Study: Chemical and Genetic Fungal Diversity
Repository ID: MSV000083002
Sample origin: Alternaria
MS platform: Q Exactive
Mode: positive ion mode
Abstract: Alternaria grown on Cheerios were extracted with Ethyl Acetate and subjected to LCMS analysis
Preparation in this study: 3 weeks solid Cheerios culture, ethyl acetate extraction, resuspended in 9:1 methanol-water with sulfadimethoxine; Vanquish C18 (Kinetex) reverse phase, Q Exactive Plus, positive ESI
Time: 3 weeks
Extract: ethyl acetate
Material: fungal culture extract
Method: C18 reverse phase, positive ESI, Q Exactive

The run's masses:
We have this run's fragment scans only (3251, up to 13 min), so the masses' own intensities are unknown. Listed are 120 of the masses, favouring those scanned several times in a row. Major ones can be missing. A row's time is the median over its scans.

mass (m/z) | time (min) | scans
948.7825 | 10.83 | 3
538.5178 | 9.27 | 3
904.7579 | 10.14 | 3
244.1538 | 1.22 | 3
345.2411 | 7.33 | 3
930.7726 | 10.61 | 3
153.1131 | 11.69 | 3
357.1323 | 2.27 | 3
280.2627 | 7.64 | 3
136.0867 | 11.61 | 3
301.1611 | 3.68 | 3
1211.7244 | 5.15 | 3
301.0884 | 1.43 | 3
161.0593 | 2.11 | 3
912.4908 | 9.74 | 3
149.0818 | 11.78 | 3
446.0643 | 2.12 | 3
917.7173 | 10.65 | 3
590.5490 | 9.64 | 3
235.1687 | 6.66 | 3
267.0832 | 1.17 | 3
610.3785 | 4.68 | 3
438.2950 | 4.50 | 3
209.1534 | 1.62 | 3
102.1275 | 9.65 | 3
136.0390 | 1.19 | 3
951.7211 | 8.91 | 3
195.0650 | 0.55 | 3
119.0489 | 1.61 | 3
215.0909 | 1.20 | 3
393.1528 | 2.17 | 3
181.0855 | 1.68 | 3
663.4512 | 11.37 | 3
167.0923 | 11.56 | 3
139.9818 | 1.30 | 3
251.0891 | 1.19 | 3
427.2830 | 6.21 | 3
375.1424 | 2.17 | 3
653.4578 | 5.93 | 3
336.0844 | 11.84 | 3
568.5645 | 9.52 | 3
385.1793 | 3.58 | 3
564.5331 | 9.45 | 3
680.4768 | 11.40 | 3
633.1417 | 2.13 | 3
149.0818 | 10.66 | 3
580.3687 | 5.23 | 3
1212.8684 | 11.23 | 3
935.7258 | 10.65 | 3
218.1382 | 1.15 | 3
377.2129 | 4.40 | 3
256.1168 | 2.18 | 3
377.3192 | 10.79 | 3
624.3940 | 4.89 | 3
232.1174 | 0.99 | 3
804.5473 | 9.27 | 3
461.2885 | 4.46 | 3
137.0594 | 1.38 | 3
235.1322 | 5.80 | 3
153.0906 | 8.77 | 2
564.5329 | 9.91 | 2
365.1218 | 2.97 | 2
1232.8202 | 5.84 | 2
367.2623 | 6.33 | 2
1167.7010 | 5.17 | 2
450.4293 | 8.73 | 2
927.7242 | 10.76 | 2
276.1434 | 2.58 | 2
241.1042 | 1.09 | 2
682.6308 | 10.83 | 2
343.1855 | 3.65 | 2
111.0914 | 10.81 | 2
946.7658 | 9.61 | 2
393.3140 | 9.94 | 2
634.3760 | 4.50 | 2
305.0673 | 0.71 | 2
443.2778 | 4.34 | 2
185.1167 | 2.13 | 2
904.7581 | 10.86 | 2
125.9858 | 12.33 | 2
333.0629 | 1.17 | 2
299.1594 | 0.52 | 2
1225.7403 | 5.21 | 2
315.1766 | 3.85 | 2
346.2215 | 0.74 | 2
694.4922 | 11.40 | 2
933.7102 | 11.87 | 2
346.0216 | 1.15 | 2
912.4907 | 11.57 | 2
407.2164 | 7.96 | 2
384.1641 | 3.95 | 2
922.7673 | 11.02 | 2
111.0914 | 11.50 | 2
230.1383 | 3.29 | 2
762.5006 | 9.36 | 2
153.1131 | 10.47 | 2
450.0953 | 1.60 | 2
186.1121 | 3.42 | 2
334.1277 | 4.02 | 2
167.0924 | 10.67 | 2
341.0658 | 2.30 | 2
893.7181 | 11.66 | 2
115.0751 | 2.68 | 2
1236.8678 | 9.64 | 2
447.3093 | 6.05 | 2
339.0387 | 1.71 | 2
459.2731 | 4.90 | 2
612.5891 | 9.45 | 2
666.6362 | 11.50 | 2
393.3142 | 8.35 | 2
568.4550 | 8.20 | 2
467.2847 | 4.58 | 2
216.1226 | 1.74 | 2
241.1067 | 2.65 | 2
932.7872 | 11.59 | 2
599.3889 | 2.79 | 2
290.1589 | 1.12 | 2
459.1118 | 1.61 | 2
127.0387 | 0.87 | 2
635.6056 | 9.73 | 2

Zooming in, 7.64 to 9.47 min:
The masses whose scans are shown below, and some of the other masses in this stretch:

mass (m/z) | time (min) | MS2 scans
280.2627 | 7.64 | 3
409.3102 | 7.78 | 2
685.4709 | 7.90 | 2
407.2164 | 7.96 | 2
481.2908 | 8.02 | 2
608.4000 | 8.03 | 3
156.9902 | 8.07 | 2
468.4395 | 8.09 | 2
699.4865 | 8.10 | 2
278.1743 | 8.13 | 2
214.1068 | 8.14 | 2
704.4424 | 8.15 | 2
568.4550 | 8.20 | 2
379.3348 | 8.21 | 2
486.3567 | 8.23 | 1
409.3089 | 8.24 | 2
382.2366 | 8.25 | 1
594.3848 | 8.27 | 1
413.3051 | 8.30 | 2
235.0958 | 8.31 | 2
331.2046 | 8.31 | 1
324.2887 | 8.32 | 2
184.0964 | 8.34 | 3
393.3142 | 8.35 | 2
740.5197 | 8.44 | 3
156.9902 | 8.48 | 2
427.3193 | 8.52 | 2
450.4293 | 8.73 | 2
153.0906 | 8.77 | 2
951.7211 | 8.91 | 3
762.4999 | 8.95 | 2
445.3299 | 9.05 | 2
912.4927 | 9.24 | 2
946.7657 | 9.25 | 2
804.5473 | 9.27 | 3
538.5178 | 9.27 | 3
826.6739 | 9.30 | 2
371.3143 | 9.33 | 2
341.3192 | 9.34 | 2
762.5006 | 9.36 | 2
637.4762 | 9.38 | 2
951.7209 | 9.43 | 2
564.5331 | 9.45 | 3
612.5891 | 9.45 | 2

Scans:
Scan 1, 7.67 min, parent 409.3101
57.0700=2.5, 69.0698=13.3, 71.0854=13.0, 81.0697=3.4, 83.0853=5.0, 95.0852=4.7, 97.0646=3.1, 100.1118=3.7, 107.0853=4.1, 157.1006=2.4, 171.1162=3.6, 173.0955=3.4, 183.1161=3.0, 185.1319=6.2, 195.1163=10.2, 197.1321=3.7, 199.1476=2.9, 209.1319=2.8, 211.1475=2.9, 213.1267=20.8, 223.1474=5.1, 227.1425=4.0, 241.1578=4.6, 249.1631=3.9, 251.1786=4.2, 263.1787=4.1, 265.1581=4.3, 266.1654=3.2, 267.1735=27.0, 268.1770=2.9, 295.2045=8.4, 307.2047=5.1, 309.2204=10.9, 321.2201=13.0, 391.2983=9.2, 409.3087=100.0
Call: Ion formula probably C28H41O2+. This scan alone may not settle the call.
Fragment ions:
m/z 57.0700 C4H9+
m/z 69.0698 C5H9+
m/z 71.0854 C5H11+
m/z 81.0697 C6H9+
m/z 83.0853 C6H11+
m/z 95.0852 C7H11+
m/z 97.0646 C6H9O+
m/z 107.0853 C8H11+
m/z 157.1006 C12H13+
m/z 171.1162 C13H15+
m/z 173.0955 C12H13O+
m/z 183.1161 C14H15+
m/z 185.1319 C14H17+
m/z 195.1163 C15H15+
m/z 197.1321 C15H17+
m/z 199.1476 C15H19+
m/z 209.1319 C16H17+
m/z 211.1475 C16H19+ (C12H22O2 lost)
m/z 213.1267 C15H17O+ (C13H24O lost)
m/z 223.1474 C17H19+ (C11H22O2 lost)
m/z 227.1425 C16H19O+ (C12H22O lost)
m/z 241.1578 C17H21O+ (C11H20O lost)
m/z 249.1631 C19H21+ (C9H20O2 lost)
m/z 251.1786 C19H23+ (C9H18O2 lost)
m/z 263.1787 C20H23+ (C8H18O2 lost)
m/z 265.1581 C19H21O+ (C9H20O lost)
m/z 266.1654 C19H22O+•
m/z 267.1735 C19H23O+ (C9H18O lost)
m/z 295.2045 C21H27O+ (C7H14O lost)
m/z 307.2047 C22H27O+ (C6H14O lost)
m/z 309.2204 C22H29O+ (C6H12O lost)
m/z 321.2201 C23H29O+ (C5H12O lost)
m/z 391.2983 C28H39O+ (H2O lost)
m/z 409.3087 precursor

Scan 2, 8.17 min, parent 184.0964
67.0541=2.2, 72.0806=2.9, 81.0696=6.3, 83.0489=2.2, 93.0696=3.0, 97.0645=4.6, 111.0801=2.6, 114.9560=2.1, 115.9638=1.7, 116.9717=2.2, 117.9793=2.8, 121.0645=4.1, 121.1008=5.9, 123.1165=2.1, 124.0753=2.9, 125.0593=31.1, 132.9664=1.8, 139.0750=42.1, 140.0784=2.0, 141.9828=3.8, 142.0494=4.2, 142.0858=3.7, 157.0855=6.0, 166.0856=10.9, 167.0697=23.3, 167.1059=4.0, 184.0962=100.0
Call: Ion formula C9H14NO3+; adduct and structure open.
Fragment ions:
m/z 67.0541 C5H7+ (C4H7NO3 lost)
m/z 72.0806 C4H10N+ (C5H4O3 lost)
m/z 81.0696 C6H9+ (C3H5NO3 lost)
m/z 83.0489 C5H7O+ (C4H7NO2 lost)
m/z 93.0696 C7H9+ (C2H5NO3 lost)
m/z 97.0645 C6H9O+ (C3H5NO2 lost)
m/z 111.0801 C7H11O+ (C2H3NO2 lost)
m/z 121.0645 C8H9O+ (CH5NO2 lost)
m/z 124.0753 C7H10NO+ (C2H4O2 lost)
m/z 125.0593 C7H9O2+ (C2H5NO lost)
m/z 139.0750 C8H11O2+ (CH3NO lost)
m/z 142.0494 C6H8NO3+ (C3H6 lost)
m/z 142.0858 C7H12NO2+ (C2H2O lost)
m/z 157.0855 C8H13O3+ (HCN lost)
m/z 166.0856 C9H12NO2+ (H2O lost)
m/z 167.0697 C9H11O3+ (NH3 lost)
m/z 184.0962 precursor

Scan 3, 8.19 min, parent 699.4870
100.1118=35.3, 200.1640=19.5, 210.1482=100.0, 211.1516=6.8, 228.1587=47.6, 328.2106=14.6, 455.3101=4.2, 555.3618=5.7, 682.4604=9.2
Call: Neutral formula C36H63N3O9 ([M+NH4]+); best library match Enniatin A, SMILES CCC(C)C1C(=O)OC(C(C)C)C(=O)N(C)C(C(C)CC)C(=O)OC(C(C)C)C(=O)N(C)C(C(C)CC)C(=O)OC(C(C)C)C(=O)N1C. Regioisomers cannot be ruled out by MS2. Class: Organic acids and derivatives > Peptidomimetics.
Fragment ions:
m/z 100.1118 C6H14N+
m/z 200.1640 C11H22NO2+
m/z 210.1482 C12H20NO2+
m/z 228.1587 C12H22NO3+
m/z 328.2106 C17H30NO5+
m/z 455.3101 C24H43N2O6+
m/z 555.3618 C29H51N2O8+ (C7H16N2O lost)
m/z 682.4604 C36H64N3O9+ (NH3 lost)

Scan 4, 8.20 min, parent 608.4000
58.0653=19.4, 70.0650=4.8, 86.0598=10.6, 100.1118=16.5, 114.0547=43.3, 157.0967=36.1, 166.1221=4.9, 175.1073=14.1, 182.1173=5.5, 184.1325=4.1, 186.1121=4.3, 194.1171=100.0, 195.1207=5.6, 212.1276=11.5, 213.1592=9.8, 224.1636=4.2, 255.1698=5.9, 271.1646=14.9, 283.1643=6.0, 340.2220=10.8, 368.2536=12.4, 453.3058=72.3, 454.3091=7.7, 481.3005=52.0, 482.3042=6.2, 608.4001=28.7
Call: Ion C31H54N5O7+, likely [M+H]+ of C31H53N5O7; structure open. Class: Peptidomimetics.
Fragment ions:
m/z 58.0653 C3H8N+
m/z 70.0650 C4H8N+
m/z 86.0598 C4H8NO+
m/z 100.1118 C6H14N+
m/z 114.0547 C5H8NO2+
m/z 157.0967 C7H13N2O2+
m/z 166.1221 C10H16NO+
m/z 175.1073 C7H15N2O3+
m/z 182.1173 C10H16NO2+
m/z 184.1325 C10H18NO2+
m/z 186.1121 C9H16NO3+
m/z 194.1171 C11H16NO2+
m/z 212.1276 C11H18NO3+
m/z 213.1592 C11H21N2O2+
m/z 224.1636 C13H22NO2+
m/z 255.1698 C13H23N2O3+
m/z 271.1646 C13H23N2O4+
m/z 283.1643 C14H23N2O4+
m/z 340.2220 C17H30N3O4+
m/z 368.2536 C19H34N3O4+
m/z 453.3058 C23H41N4O5+ (C8H13NO2 lost)
m/z 481.3005 C24H41N4O6+ (C7H13NO lost)
m/z 608.4001 precursor
Structure candidates for C31H53N5O7 [M+H]+, most likely first:
CCC(C)C1NC(=O)C2CCCN2C(=O)C(C(C)CC)OC(=O)CCNC(=O)C(C)N(C)C(=O)C(C(C)CC)N(C)C1=O: 7%
CCC(C)C1N=C(O)C2CCCN2C(=O)C(CC(C)C)OC(=O)CCN=C(O)C(C)N(C)C(=O)C(C(C)CC)N(C)C1=O: 6%
other: 87%

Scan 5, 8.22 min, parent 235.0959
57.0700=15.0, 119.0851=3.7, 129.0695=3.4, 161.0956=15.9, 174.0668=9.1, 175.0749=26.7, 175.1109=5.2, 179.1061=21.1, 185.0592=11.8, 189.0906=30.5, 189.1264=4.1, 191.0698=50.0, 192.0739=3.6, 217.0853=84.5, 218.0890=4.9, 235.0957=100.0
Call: Ion C13H15O4+, likely [M+H]+ of C13H14O4; structure open.
Fragment ions:
m/z 57.0700 C4H9+ (C9H6O4 lost)
m/z 119.0851 C9H11+ (C4H4O4 lost)
m/z 129.0695 C10H9+ (C3H6O4 lost)
m/z 161.0956 C11H13O+ (C2H2O3 lost)
m/z 174.0668 C11H10O2+•
m/z 175.0749 C11H11O2+ (C2H4O2 lost)
m/z 179.1061 C11H15O2+ (C2O2 lost)
m/z 185.0592 C12H9O2+
m/z 189.0906 C12H13O2+ (CH2O2 lost)
m/z 191.0698 C11H11O3+ (C2H4O lost)
m/z 217.0853 C13H13O3+ (H2O lost)
m/z 235.0957 precursor

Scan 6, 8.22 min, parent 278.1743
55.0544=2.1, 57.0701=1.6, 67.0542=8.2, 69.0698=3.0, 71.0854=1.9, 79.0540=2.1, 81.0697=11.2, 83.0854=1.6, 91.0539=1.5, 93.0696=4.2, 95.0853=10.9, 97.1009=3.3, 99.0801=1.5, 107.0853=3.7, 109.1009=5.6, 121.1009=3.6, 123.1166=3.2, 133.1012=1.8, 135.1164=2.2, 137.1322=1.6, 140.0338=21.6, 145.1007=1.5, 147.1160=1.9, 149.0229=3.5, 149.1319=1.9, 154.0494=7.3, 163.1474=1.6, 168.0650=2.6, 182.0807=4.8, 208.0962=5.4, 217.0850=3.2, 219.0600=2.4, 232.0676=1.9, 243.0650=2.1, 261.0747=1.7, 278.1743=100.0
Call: Ion C16H24NO3+, likely [M+H]+ of C16H23NO3; structure open.
Fragment ions:
m/z 55.0544 C4H7+
m/z 57.0701 C4H9+
m/z 67.0542 C5H7+
m/z 69.0698 C5H9+
m/z 71.0854 C5H11+
m/z 79.0540 C6H7+ (C10H17NO3 lost)
m/z 81.0697 C6H9+ (C10H15NO3 lost)
m/z 83.0854 C6H11+ (C10H13NO3 lost)
m/z 91.0539 C7H7+ (C9H17NO3 lost)
m/z 93.0696 C7H9+ (C9H15NO3 lost)
m/z 95.0853 C7H11+ (C9H13NO3 lost)
m/z 97.1009 C7H13+ (C9H11NO3 lost)
m/z 99.0801 C6H11O+ (C10H13NO2 lost)
m/z 107.0853 C8H11+ (C8H13NO3 lost)
m/z 109.1009 C8H13+ (C8H11NO3 lost)
m/z 121.1009 C9H13+ (C7H11NO3 lost)
m/z 123.1166 C9H15+ (C7H9NO3 lost)
m/z 133.1012 C10H13+ (C6H11NO3 lost)
m/z 135.1164 C10H15+ (C6H9NO3 lost)
m/z 137.1322 C10H17+ (C6H7NO3 lost)
m/z 140.0338 C6H6NO3+ (C10H18 lost)
m/z 145.1007 C11H13+ (C5H11NO3 lost)
m/z 147.1160 C11H15+ (C5H9NO3 lost)
m/z 149.0229 C8H5O3+ (C8H19N lost)
m/z 149.1319 C11H17+ (C5H7NO3 lost)
m/z 154.0494 C7H8NO3+ (C9H16 lost)
m/z 163.1474 C12H19+ (C4H5NO3 lost)
m/z 168.0650 C8H10NO3+ (C8H14 lost)
m/z 182.0807 C9H12NO3+ (C7H12 lost)
m/z 208.0962 C11H14NO3+ (C5H10 lost)
m/z 278.1743 precursor
Structure candidates for C16H23NO3 [M+H]+, most likely first:
Cordypyridone B, C=CC1(C)CC(C)CC(C)C1c1c(O)ccn(O)c1=O: 18%
CC1CC(C)C2c3c(ccn(O)c3=O)OC(C)C2(C)C1: 8%
Asperpyridone A, COn1ccc2c(c1=O)C1C(C)CC(C)CC1C(C)O2: 4%
Hypocrellutin A, CC1CC(C)C2c3c(ccn(O)c3=O)OC(C)(C1)C2C: 4%
Methyl pyridoxatin, C=CC1CC(C)CC(C)C1c1c(O)ccn(OC)c1=O: 3%
other: 63%

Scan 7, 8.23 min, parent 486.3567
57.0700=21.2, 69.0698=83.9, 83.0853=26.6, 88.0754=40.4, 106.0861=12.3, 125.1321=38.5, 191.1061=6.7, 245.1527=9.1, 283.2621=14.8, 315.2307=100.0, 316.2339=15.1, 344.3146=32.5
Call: Ion formula probably C30H48NO4+.
Fragment ions:
m/z 57.0700 C4H9+
m/z 69.0698 C5H9+
m/z 83.0853 C6H11+
m/z 125.1321 C9H17+
m/z 191.1061 C12H15O2+
m/z 245.1527 C16H21O2+
m/z 283.2621 C18H35O2+
m/z 315.2307 C21H31O2+ (C9H17NO2 lost)
m/z 344.3146 C20H42NO3+ (C10H6O lost)

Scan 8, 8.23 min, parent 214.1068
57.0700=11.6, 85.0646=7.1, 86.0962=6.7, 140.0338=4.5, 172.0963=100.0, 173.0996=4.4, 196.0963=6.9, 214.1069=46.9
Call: Ion formula C10H16NO4+; adduct and structure open.
Fragment ions:
m/z 57.0700 C4H9+ (C6H7NO4 lost)
m/z 85.0646 C5H9O+ (C5H7NO3 lost)
m/z 86.0962 C5H12N+ (C5H4O4 lost)
m/z 140.0338 C6H6NO3+ (C4H10O lost)
m/z 172.0963 C8H14NO3+ (C2H2O lost)
m/z 196.0963 C10H14NO3+ (H2O lost)
m/z 214.1069 precursor

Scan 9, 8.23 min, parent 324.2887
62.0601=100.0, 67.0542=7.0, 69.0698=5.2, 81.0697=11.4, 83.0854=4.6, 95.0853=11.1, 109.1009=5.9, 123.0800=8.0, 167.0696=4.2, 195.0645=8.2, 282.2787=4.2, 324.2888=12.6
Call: [M+H]+ of NAE 18:2, C20H37NO2.
Fragment ions:
m/z 62.0601 C2H8NO+
m/z 67.0542 C5H7+
m/z 69.0698 C5H9+
m/z 81.0697 C6H9+
m/z 83.0854 C6H11+
m/z 95.0853 C7H11+
m/z 109.1009 C8H13+
m/z 123.0800 C8H11O+
m/z 282.2787 C18H36NO+ (C2H2O lost)
m/z 324.2888 precursor

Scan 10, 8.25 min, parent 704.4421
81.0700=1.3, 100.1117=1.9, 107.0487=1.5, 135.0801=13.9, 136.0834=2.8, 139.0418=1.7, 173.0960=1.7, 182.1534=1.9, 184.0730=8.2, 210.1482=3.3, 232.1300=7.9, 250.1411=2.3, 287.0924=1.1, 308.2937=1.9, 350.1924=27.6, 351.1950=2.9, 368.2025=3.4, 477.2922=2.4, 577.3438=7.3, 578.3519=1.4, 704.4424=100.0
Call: Comes out with scan 3, and the two masses fit one molecule, C36H63N3O9, as [M+NH4]+ there and [M+Na]+ here. C36H63N3O9, [M+Na]+: Enniatin A or an isomer (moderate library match). CCC(C)C1C(=O)OC(C(C)C)C(=O)N(C)C(C(C)CC)C(=O)OC(C(C)C)C(=O)N(C)C(C(C)CC)C(=O)OC(C(C)C)C(=O)N1C. Compound class: Organic acids and derivatives / Peptidomimetics.
Fragment ions:
m/z 100.1117 C6H14N+
m/z 182.1534 C11H20NO+
m/z 210.1482 C12H20NO2+
m/z 232.1300 C12H19NNaO2+
m/z 250.1411 C12H21NNaO3+
m/z 477.2922 C24H42N2NaO6+
m/z 577.3438 C29H50N2NaO8+ (C7H13NO lost)
m/z 704.4424 precursor

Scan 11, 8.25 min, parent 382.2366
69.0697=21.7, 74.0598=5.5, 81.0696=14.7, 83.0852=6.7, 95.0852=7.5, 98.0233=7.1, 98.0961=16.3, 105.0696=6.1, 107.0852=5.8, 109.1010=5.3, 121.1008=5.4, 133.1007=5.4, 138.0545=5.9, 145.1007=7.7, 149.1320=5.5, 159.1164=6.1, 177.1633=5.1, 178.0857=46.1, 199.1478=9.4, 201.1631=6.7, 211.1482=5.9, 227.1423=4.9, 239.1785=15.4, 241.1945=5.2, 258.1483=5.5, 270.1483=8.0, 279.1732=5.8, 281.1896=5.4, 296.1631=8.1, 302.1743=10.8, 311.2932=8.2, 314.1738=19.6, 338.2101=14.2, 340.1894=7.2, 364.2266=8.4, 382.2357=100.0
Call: Ion formula C24H32NO3+; adduct and structure open.
Fragment ions:
m/z 69.0697 C5H9+
m/z 74.0598 C3H8NO+
m/z 81.0696 C6H9+
m/z 83.0852 C6H11+
m/z 95.0852 C7H11+
m/z 98.0233 C4H4NO2+
m/z 98.0961 C6H12N+
m/z 105.0696 C8H9+
m/z 107.0852 C8H11+
m/z 109.1010 C8H13+
m/z 121.1008 C9H13+
m/z 133.1007 C10H13+
m/z 138.0545 C7H8NO2+
m/z 145.1007 C11H13+
m/z 149.1320 C11H17+
m/z 159.1164 C12H15+
m/z 177.1633 C13H21+
m/z 178.0857 C10H12NO2+
m/z 199.1478 C15H19+ (C9H13NO3 lost)
m/z 201.1631 C15H21+ (C9H11NO3 lost)
m/z 211.1482 C16H19+ (C8H13NO3 lost)
m/z 227.1423 C16H19O+ (C8H13NO2 lost)
m/z 239.1785 C18H23+ (C6H9NO3 lost)
m/z 241.1945 C18H25+ (C6H7NO3 lost)
m/z 258.1483 C16H20NO2+ (C8H12O lost)
m/z 270.1483 C17H20NO2+ (C7H12O lost)
m/z 279.1732 C20H23O+ (C4H9NO2 lost)
m/z 281.1896 C20H25O+ (C4H7NO2 lost)
m/z 296.1631 C19H22NO2+ (C5H10O lost)
m/z 302.1743 C18H24NO3+ (C6H8 lost)
m/z 314.1738 C19H24NO3+ (C5H8 lost)
m/z 338.2101 C22H28NO2+ (C2H4O lost)
m/z 340.1894 C21H26NO3+ (C3H6 lost)
m/z 364.2266 C24H30NO2+ (H2O lost)
m/z 382.2357 precursor

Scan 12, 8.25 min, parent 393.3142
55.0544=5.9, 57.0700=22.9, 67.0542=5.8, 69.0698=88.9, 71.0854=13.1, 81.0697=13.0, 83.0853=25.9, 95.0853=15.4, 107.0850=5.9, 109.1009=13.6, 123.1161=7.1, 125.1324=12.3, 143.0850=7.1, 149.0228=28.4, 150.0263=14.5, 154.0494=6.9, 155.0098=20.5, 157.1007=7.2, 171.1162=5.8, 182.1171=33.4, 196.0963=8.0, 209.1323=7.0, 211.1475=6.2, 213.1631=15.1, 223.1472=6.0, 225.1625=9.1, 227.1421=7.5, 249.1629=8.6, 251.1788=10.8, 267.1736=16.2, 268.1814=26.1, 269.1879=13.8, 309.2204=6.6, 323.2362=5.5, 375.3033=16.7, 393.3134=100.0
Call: Ion formula C28H41O+; adduct and structure open. Class: Steroids and steroid derivatives.
Fragment ions:
m/z 55.0544 C4H7+
m/z 57.0700 C4H9+
m/z 67.0542 C5H7+
m/z 69.0698 C5H9+
m/z 71.0854 C5H11+
m/z 81.0697 C6H9+
m/z 83.0853 C6H11+
m/z 95.0853 C7H11+
m/z 107.0850 C8H11+
m/z 109.1009 C8H13+
m/z 123.1161 C9H15+
m/z 125.1324 C9H17+
m/z 143.0850 C11H11+
m/z 157.1007 C12H13+
m/z 171.1162 C13H15+
m/z 209.1323 C16H17+ (C12H24O lost)
m/z 211.1475 C16H19+ (C12H22O lost)
m/z 213.1631 C16H21+ (C12H20O lost)
m/z 223.1472 C17H19+ (C11H22O lost)
m/z 225.1625 C17H21+ (C11H20O lost)
m/z 227.1421 C16H19O+ (C12H22 lost)
m/z 249.1629 C19H21+ (C9H20O lost)
m/z 251.1788 C19H23+ (C9H18O lost)
m/z 267.1736 C19H23O+ (C9H18 lost)
m/z 268.1814 C19H24O+•
m/z 309.2204 C22H29O+ (C6H12 lost)
m/z 323.2362 C23H31O+ (C5H10 lost)
m/z 375.3033 C28H39+ (H2O lost)
m/z 393.3134 precursor
Structure candidates for C28H44O3 [M+H-2H2O]+, most likely first:
3beta,5alpha-dihydroxyergosta-7,22-dien-6-one, CC(C)C(C)C=CC(C)C1CCC2C3=CC(=O)C4(O)CC(O)CCC4(C)C3CCC21C: 5%
CC(C)C(C)C=CC(C)C1CCC2C3=CC(O)C45CC(O)CCC4(C)C3(CCC21C)O5: 5%
CC(C)C(C)C=CC(C)C1CCC2C3(O)C=CC4(O)CC(O)CCC4(C)C3=CCC12C: 4%
other: 86%

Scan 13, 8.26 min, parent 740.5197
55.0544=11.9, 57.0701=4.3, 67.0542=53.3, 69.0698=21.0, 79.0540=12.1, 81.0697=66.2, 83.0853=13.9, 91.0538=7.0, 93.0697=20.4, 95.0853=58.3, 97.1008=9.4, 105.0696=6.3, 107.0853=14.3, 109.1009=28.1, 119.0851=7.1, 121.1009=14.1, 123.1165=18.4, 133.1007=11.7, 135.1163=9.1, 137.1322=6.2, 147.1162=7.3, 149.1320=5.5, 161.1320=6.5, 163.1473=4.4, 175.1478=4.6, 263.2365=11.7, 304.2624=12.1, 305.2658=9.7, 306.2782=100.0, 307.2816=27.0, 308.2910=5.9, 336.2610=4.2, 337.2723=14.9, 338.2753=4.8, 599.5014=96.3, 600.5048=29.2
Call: Level 3: PE 36:4 | C41H74NO8P | [M+H]+.
Fragment ions:
m/z 55.0544 C4H7+
m/z 57.0701 C4H9+
m/z 67.0542 C5H7+
m/z 69.0698 C5H9+
m/z 79.0540 C6H7+
m/z 81.0697 C6H9+
m/z 83.0853 C6H11+
m/z 91.0538 C7H7+
m/z 93.0697 C7H9+
m/z 95.0853 C7H11+
m/z 97.1008 C7H13+
m/z 105.0696 C8H9+
m/z 107.0853 C8H11+
m/z 109.1009 C8H13+
m/z 119.0851 C9H11+
m/z 121.1009 C9H13+
m/z 123.1165 C9H15+
m/z 133.1007 C10H13+
m/z 135.1163 C10H15+
m/z 137.1322 C10H17+
m/z 147.1162 C11H15+
m/z 149.1320 C11H17+
m/z 161.1320 C12H17+
m/z 163.1473 C12H19+
m/z 175.1478 C13H19+
m/z 263.2365 C18H31O+
m/z 304.2624 C20H34NO+
m/z 306.2782 C20H36NO+
m/z 337.2723 C21H37O3+
m/z 599.5014 C39H67O4+ (C2H8NO4P lost)

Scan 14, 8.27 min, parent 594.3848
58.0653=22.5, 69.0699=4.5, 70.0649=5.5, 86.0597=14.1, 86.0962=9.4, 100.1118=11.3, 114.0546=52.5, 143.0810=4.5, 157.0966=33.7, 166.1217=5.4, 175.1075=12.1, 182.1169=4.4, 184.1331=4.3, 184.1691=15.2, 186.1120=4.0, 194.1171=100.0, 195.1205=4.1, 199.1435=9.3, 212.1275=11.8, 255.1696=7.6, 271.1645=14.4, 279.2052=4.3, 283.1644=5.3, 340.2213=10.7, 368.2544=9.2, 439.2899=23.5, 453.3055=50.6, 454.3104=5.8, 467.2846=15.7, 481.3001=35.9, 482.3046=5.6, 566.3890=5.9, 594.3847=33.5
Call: Ion C30H52N5O7+, likely [M+H]+ of C30H51N5O7; structure open. Class: Peptidomimetics.
Fragment ions:
m/z 58.0653 C3H8N+
m/z 69.0699 C5H9+
m/z 70.0649 C4H8N+
m/z 86.0597 C4H8NO+
m/z 86.0962 C5H12N+
m/z 100.1118 C6H14N+
m/z 114.0546 C5H8NO2+
m/z 143.0810 C6H11N2O2+
m/z 157.0966 C7H13N2O2+
m/z 166.1217 C10H16NO+
m/z 175.1075 C7H15N2O3+
m/z 182.1169 C10H16NO2+
m/z 184.1331 C10H18NO2+
m/z 184.1691 C11H22NO+
m/z 186.1120 C9H16NO3+
m/z 194.1171 C11H16NO2+
m/z 199.1435 C10H19N2O2+
m/z 212.1275 C11H18NO3+
m/z 255.1696 C13H23N2O3+
m/z 271.1645 C13H23N2O4+
m/z 279.2052 C16H27N2O2+
m/z 283.1644 C14H23N2O4+
m/z 340.2213 C17H30N3O4+
m/z 368.2544 C19H34N3O4+
m/z 439.2899 C22H39N4O5+ (C8H13NO2 lost)
m/z 453.3055 C23H41N4O5+ (C7H11NO2 lost)
m/z 467.2846 C23H39N4O6+ (C7H13NO lost)
m/z 481.3001 C24H41N4O6+ (C6H11NO lost)
m/z 566.3890 C29H52N5O6+ (CO lost)
m/z 594.3847 precursor
Structure candidates for C30H51N5O7 [M+H]+, most likely first:
Destruxin B, CCC(C)C1N=C(O)C2CCCN2C(=O)C(CC(C)C)OC(=O)CCN=C(O)C(C)N(C)C(=O)C(C(C)C)N(C)C1=O: 10%
Bursaphelocide-B, CCC(C)C1N=C(O)C2CCCN2C(=O)C(C(C)CC)OC(=O)CCN=C(O)C(C)N(C)C(=O)C(C(C)C)N(C)C1=O: 5%
other: 85%

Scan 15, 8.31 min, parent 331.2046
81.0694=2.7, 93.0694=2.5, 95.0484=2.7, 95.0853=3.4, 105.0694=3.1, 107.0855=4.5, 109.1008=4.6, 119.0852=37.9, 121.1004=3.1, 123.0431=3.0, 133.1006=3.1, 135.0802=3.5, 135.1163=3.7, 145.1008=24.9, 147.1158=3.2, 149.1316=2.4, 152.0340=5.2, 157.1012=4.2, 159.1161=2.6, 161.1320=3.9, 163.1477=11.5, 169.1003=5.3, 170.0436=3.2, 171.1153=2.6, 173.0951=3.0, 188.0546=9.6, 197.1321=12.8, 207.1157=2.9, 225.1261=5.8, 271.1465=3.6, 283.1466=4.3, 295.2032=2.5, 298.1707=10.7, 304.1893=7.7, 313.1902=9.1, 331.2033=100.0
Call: Ion formula probably C24H27O+.
Fragment ions:
m/z 81.0694 C6H9+
m/z 93.0694 C7H9+
m/z 95.0484 C6H7O+
m/z 95.0853 C7H11+
m/z 105.0694 C8H9+
m/z 107.0855 C8H11+
m/z 109.1008 C8H13+
m/z 119.0852 C9H11+
m/z 121.1004 C9H13+
m/z 133.1006 C10H13+ (C14H14O lost)
m/z 135.0802 C9H11O+ (C15H16 lost)
m/z 135.1163 C10H15+ (C14H12O lost)
m/z 145.1008 C11H13+ (C13H14O lost)
m/z 147.1158 C11H15+ (C13H12O lost)
m/z 149.1316 C11H17+ (C13H10O lost)
m/z 157.1012 C12H13+ (C12H14O lost)
m/z 159.1161 C12H15+ (C12H12O lost)
m/z 161.1320 C12H17+ (C12H10O lost)
m/z 163.1477 C12H19+ (C12H8O lost)
m/z 169.1003 C13H13+ (C11H14O lost)
m/z 173.0951 C12H13O+ (C12H14 lost)
m/z 197.1321 C15H17+ (C9H10O lost)
m/z 207.1157 C16H15+ (C8H12O lost)
m/z 225.1261 C16H17O+ (C8H10 lost)
m/z 271.1465 C21H19+ (C3H8O lost)
m/z 283.1466 C22H19+
m/z 298.1707 C23H22+•
m/z 331.2033 precursor

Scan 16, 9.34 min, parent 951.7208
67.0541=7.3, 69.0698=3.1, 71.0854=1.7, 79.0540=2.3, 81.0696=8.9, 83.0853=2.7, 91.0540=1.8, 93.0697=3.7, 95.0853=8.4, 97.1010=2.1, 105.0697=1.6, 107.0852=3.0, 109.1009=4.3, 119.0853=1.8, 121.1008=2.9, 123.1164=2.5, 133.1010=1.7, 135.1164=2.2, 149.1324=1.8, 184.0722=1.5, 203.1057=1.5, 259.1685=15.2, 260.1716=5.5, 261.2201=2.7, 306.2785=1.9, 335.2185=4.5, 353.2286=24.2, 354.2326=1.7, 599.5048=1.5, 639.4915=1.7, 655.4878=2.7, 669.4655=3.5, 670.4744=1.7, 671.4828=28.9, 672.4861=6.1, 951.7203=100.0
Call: Ion formula probably C57H100NaO9+.
Fragment ions:
m/z 67.0541 C5H7+
m/z 69.0698 C5H9+
m/z 71.0854 C5H11+
m/z 79.0540 C6H7+
m/z 81.0696 C6H9+
m/z 83.0853 C6H11+
m/z 91.0540 C7H7+
m/z 93.0697 C7H9+
m/z 95.0853 C7H11+
m/z 97.1010 C7H13+
m/z 105.0697 C8H9+
m/z 107.0852 C8H11+
m/z 109.1009 C8H13+
m/z 119.0853 C9H11+
m/z 121.1008 C9H13+
m/z 123.1164 C9H15+
m/z 133.1010 C10H13+
m/z 135.1164 C10H15+
m/z 149.1324 C11H17+
m/z 203.1057 C13H15O2+
m/z 259.1685 C17H23O2+
m/z 261.2201 C18H29O+
m/z 335.2185 C18H32NaO4+
m/z 353.2286 C18H34NaO5+
m/z 655.4878 C39H68NaO6+
m/z 671.4828 C39H68NaO7+
m/z 951.7203 precursor

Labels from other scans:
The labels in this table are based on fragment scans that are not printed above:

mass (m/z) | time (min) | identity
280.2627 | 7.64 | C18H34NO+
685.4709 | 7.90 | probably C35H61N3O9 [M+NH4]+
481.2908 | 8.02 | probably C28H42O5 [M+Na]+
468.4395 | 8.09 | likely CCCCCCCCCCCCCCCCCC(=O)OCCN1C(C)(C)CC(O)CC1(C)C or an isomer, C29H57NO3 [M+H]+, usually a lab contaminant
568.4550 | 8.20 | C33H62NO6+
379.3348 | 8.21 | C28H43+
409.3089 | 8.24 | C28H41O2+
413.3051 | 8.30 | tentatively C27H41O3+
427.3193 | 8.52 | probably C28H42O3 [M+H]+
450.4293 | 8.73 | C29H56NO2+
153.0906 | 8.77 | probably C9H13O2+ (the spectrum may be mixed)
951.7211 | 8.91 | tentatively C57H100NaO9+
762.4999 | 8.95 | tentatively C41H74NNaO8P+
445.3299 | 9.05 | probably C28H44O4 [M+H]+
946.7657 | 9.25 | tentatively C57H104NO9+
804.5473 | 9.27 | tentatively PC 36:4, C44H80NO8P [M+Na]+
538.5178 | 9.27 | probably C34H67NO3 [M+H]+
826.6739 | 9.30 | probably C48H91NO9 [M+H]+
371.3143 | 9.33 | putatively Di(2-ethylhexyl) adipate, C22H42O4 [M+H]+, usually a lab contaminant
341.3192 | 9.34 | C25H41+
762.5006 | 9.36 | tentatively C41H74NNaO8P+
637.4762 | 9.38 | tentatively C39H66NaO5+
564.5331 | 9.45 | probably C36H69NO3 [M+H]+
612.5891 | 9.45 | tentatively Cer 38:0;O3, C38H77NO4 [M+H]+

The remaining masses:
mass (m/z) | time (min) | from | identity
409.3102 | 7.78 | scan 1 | tentatively C28H41O2+
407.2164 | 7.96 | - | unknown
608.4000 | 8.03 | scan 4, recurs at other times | probably C31H53N5O7 [M+H]+ (perhaps background, or a peak's tail)
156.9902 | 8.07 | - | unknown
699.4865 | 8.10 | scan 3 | putatively Enniatin A or an isomer, C36H63N3O9 [M+NH4]+
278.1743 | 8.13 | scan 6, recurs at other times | probably C16H23NO3 [M+H]+ (perhaps background, or a peak's tail)
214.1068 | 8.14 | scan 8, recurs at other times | C10H16NO4+ (perhaps background, or a peak's tail)
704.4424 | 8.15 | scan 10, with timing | probably [M+Na]+ of the molecule that gives 699.4865 (putatively Enniatin A or an isomer)
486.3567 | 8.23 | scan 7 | tentatively C30H48NO4+
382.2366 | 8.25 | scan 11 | C24H32NO3+
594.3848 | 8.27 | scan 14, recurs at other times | probably C30H51N5O7 [M+H]+ (perhaps background, or a peak's tail)
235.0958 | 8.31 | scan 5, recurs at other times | probably C13H14O4 [M+H]+ (perhaps background, or a peak's tail)
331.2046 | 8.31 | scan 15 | tentatively C24H27O+
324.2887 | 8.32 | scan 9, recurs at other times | NAE 18:2, C20H37NO2 [M+H]+ (perhaps background, or a peak's tail)
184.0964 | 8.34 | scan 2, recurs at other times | C9H14NO3+ (perhaps background, or a peak's tail)
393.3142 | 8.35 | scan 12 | C28H41O+
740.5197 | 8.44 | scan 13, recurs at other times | PE 36:4, C41H74NO8P [M+H]+ (perhaps background, or a peak's tail)
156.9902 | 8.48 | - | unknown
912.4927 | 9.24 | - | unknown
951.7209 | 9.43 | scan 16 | tentatively C57H100NaO9+

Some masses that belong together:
- At 8.10 min, 2 masses probably come from one molecule, putatively Enniatin A or an isomer (C36H63N3O9): 699.4865 [M+NH4]+ and 704.4424 [M+Na]+.